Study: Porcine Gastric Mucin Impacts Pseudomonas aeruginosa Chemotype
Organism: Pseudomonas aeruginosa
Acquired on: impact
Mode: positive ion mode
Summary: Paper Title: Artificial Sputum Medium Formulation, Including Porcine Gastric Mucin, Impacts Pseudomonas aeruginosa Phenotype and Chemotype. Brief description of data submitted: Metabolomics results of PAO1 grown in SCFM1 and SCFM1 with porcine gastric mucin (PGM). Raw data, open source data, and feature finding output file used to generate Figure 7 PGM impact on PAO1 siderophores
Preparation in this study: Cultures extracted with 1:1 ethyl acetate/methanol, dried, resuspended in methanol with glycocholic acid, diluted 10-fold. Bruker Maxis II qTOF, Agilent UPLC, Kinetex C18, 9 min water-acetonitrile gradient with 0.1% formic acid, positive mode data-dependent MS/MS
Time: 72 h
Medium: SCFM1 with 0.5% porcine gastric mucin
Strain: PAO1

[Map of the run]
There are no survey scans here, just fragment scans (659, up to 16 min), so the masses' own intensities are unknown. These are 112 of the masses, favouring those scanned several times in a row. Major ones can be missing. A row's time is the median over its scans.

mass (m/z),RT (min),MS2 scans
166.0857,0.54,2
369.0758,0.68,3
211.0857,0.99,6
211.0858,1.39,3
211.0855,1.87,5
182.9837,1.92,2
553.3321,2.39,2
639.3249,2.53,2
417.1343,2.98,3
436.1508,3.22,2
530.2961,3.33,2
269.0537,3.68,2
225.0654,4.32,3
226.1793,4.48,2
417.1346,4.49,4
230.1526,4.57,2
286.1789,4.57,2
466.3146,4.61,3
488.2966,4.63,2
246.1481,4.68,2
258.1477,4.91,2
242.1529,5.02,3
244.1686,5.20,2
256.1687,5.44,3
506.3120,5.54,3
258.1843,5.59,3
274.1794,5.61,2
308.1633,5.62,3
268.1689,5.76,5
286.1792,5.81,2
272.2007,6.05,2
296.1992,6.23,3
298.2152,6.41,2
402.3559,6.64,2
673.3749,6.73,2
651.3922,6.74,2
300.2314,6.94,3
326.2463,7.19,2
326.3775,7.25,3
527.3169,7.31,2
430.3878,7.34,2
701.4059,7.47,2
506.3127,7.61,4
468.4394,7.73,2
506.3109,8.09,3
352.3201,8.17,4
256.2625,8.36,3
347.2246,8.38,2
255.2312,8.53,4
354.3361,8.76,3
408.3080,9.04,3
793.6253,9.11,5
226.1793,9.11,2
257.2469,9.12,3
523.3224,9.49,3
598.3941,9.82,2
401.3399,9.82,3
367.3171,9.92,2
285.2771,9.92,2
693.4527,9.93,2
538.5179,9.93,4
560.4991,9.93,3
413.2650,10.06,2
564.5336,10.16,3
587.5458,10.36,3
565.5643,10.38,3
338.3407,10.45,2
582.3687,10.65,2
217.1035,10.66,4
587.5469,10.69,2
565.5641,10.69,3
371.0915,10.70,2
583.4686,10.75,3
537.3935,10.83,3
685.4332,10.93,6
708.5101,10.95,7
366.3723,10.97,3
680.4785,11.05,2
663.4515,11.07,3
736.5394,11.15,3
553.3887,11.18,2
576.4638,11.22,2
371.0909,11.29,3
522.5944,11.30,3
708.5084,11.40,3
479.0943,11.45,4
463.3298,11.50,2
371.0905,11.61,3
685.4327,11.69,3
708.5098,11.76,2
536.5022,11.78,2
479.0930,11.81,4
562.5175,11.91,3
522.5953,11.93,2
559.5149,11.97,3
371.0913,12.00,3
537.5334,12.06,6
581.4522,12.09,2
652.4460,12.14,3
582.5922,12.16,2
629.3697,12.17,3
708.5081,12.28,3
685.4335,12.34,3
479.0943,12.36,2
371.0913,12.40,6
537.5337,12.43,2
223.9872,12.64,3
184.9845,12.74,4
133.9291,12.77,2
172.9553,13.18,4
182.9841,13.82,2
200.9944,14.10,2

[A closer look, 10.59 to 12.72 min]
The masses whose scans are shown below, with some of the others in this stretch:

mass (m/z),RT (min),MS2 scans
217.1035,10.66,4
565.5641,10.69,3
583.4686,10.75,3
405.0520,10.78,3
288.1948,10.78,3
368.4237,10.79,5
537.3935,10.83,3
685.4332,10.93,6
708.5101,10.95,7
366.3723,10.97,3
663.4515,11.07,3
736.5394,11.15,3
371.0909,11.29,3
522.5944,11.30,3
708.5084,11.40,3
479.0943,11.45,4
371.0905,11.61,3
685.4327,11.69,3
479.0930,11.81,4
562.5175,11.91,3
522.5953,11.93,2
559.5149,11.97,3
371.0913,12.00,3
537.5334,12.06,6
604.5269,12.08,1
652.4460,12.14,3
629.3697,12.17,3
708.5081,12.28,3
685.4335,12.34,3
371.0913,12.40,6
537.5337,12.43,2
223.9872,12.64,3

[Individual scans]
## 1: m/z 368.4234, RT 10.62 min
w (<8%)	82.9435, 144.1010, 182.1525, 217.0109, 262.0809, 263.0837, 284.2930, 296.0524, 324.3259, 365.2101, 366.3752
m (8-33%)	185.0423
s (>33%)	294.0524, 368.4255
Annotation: Tentative composition C25H54N+. A better scan would help confirm this.

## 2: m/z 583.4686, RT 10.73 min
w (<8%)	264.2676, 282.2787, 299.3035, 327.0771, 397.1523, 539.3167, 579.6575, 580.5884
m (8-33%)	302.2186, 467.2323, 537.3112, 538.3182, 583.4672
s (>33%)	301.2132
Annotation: Likely formula C36H64O4 ([M+Na]+, ion C36H64NaO4+). Estimated probability 0.92.
Assigned peaks: 583.4672: C36H64NaO4+ (precursor); 301.2132: C18H30NaO2+
Chance of each structure for C36H64O4 [M+Na]+: CCC=CCC=CCC=CCCCCCCCC(=O)OC(CCCCCC)CCCCCCCCCCC(=O)O 0.16; CCC=CCC=CCC=CCCCCCCCC(=O)OC(CCCCCCCCC)CCCCCCCC(=O)O 0.13; CCC=CCC=CCC=CCCCCCCCC(=O)OC(CCCCCCCCCC)CCCCCCC(=O)O 0.07; CCC=CCC=CCC=CCCCCCCCC(=O)OC(CCCCCCC)CCCCCCCCCC(=O)O 0.06; CCC=CCC=CCC=CCCCCCCCC(=O)OC(CCCCCCCC)CCCCCCCCC(=O)O 0.05; none of these 0.53

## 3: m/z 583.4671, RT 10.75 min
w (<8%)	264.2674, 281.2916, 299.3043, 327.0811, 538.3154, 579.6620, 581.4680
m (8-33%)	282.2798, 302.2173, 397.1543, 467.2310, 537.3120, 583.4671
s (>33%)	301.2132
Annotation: Likely formula C36H64O4 ([M+Na]+, ion C36H64NaO4+). Estimated probability 0.92.
Assigned peaks: 583.4671: C36H64NaO4+ (precursor); 301.2132: C18H30NaO2+
Chance of each structure for C36H64O4 [M+Na]+: CCC=CCC=CCC=CCCCCCCCC(=O)OC(CCCCCC)CCCCCCCCCCC(=O)O 0.16; CCC=CCC=CCC=CCCCCCCCC(=O)OC(CCCCCCCCC)CCCCCCCC(=O)O 0.13; CCC=CCC=CCC=CCCCCCCCC(=O)OC(CCCCCCCCCC)CCCCCCC(=O)O 0.07; CCC=CCC=CCC=CCCCCCCCC(=O)OC(CCCCCCC)CCCCCCCCCC(=O)O 0.06; CCC=CCC=CCC=CCCCCCCCC(=O)OC(CCCCCCCC)CCCCCCCCC(=O)O 0.05; none of these 0.53

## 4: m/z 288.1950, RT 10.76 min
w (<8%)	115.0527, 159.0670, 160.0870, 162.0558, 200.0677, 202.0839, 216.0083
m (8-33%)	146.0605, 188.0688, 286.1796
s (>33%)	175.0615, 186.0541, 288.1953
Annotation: The ion is C18H26NO2+.

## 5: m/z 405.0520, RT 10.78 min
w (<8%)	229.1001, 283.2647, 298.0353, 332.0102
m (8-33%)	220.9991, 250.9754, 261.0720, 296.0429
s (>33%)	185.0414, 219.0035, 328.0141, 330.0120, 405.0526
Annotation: Likely formula C24H18ClS2 ([M]+, ion C24H18ClS2+). Estimated probability 0.89.
Assigned peaks: 405.0526: C24H18ClS2+ (precursor); 328.0141: C18H13ClS2+•; 296.0429: C18H13ClS+•; 261.0720: C18H13S+; 250.9754: C12H8ClS2+; 219.0035: C12H8ClS+; 185.0414: C12H9S+
Chance of each structure for C24H18ClS2 [M]+: Clc1ccc(Sc2ccc([S+](c3ccccc3)c3ccccc3)cc2)cc1 (in silico) 0.18; (4-chlorophenyl)-phenyl-(4-phenylsulfanylphenyl)sulfanium, Clc1ccc([S+](c2ccccc2)c2ccc(Sc3ccccc3)cc2)cc1 0.08; none of these 0.74

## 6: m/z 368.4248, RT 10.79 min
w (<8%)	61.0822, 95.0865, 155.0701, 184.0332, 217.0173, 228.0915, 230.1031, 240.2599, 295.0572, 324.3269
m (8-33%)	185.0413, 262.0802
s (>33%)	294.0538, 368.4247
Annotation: Tentative composition C25H54N+. A better scan would help confirm this.

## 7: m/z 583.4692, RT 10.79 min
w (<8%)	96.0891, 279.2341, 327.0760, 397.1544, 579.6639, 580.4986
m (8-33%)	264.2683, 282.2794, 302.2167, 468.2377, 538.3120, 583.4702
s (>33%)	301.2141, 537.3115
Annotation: Likely formula C36H64O4 ([M+Na]+, ion C36H64NaO4+). Estimated probability 0.90.
Chance of each structure for C36H64O4 [M+Na]+: CCC=CCC=CCC=CCCCCCCCC(=O)OC(CCCCCC)CCCCCCCCCCC(=O)O 0.16; CCC=CCC=CCC=CCCCCCCCC(=O)OC(CCCCCCCCC)CCCCCCCC(=O)O 0.13; CCC=CCC=CCC=CCCCCCCCC(=O)OC(CCCCCCCCCC)CCCCCCC(=O)O 0.07; CCC=CCC=CCC=CCCCCCCCC(=O)OC(CCCCCCC)CCCCCCCCCC(=O)O 0.06; CCC=CCC=CCC=CCCCCCCCC(=O)OC(CCCCCCCC)CCCCCCCCC(=O)O 0.05; none of these 0.53

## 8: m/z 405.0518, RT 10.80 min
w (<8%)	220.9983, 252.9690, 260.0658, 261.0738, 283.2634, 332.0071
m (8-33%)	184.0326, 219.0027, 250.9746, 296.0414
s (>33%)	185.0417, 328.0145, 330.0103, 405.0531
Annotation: Likely formula C24H18ClS2 ([M]+, ion C24H18ClS2+). Estimated probability 0.88.
Assigned peaks: 405.0531: C24H18ClS2+ (precursor); 328.0145: C18H13ClS2+•; 296.0414: C18H13ClS+•; 261.0738: C18H13S+; 250.9746: C12H8ClS2+; 219.0027: C12H8ClS+; 185.0417: C12H9S+; 184.0326: C12H8S+•
Chance of each structure for C24H18ClS2 [M]+: Clc1ccc(Sc2ccc([S+](c3ccccc3)c3ccccc3)cc2)cc1 (in silico) 0.18; (4-chlorophenyl)-phenyl-(4-phenylsulfanylphenyl)sulfanium, Clc1ccc([S+](c2ccccc2)c2ccc(Sc3ccccc3)cc2)cc1 0.08; none of these 0.74

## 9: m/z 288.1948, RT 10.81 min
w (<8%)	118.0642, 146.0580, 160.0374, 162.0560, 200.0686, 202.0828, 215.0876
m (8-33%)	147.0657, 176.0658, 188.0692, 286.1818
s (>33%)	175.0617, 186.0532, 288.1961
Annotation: Tentative composition C18H26NO2+. The call may need more than this one scan.

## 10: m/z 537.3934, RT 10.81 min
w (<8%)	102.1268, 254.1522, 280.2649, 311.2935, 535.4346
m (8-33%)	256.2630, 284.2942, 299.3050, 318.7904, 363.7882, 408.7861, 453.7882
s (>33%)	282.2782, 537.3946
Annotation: Small ions: 102.1268 C6H16N+. No confident formula. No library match.

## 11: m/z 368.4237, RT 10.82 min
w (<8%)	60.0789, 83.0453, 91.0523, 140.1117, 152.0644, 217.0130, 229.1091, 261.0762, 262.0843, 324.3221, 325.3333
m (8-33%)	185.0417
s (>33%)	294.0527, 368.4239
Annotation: Tentative composition C25H54N+. A better scan would help confirm this.

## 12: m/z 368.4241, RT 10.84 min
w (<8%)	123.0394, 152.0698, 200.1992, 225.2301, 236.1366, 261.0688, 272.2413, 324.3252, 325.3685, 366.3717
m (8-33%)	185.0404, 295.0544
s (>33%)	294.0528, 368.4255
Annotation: Tentative composition C25H54N+. A better scan would help confirm this.

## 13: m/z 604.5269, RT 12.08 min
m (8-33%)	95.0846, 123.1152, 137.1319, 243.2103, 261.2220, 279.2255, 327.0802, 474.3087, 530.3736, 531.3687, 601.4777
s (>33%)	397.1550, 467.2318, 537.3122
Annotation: Small ions: 137.1319 C10H17+, 95.0846 C7H11+. No confident formula. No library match.

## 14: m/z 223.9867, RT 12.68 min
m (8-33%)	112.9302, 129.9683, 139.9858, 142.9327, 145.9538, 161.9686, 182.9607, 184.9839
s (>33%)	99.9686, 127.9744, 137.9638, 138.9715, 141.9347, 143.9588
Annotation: Likely inorganic or metal-containing ion. Estimated probability 0.80.

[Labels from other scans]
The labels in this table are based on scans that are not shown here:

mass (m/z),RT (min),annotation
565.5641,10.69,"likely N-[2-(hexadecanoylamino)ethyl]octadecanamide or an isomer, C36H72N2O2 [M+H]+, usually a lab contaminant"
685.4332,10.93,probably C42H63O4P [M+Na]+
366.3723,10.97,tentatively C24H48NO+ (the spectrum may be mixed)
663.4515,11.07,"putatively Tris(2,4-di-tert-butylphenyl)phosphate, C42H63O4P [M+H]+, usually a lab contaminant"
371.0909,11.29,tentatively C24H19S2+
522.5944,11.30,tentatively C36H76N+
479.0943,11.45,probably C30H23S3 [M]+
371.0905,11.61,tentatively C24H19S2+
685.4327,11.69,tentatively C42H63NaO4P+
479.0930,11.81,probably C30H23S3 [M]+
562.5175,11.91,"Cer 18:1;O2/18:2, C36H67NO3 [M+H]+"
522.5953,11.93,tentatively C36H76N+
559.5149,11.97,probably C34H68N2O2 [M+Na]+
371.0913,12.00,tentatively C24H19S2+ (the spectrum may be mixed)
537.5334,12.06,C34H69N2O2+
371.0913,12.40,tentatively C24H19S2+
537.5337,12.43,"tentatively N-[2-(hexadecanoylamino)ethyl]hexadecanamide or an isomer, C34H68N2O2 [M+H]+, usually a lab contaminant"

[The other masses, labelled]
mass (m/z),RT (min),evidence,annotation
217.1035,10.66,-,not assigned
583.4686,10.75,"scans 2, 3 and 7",probably C36H64O4 [M+Na]+
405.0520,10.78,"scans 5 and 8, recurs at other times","probably C24H18ClS2 [M]+ (perhaps background, or a peak's tail)"
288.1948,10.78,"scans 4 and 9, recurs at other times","probably C18H26NO2+ (perhaps background, or a peak's tail)"
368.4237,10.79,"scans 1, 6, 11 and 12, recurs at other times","tentatively C25H54N+ (perhaps background, or a peak's tail)"
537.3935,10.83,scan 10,not assigned
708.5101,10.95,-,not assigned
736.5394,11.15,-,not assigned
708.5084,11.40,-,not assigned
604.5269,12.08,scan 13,not assigned
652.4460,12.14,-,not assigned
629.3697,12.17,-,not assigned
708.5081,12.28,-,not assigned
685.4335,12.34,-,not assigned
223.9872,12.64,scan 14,probably an inorganic or metal-containing ion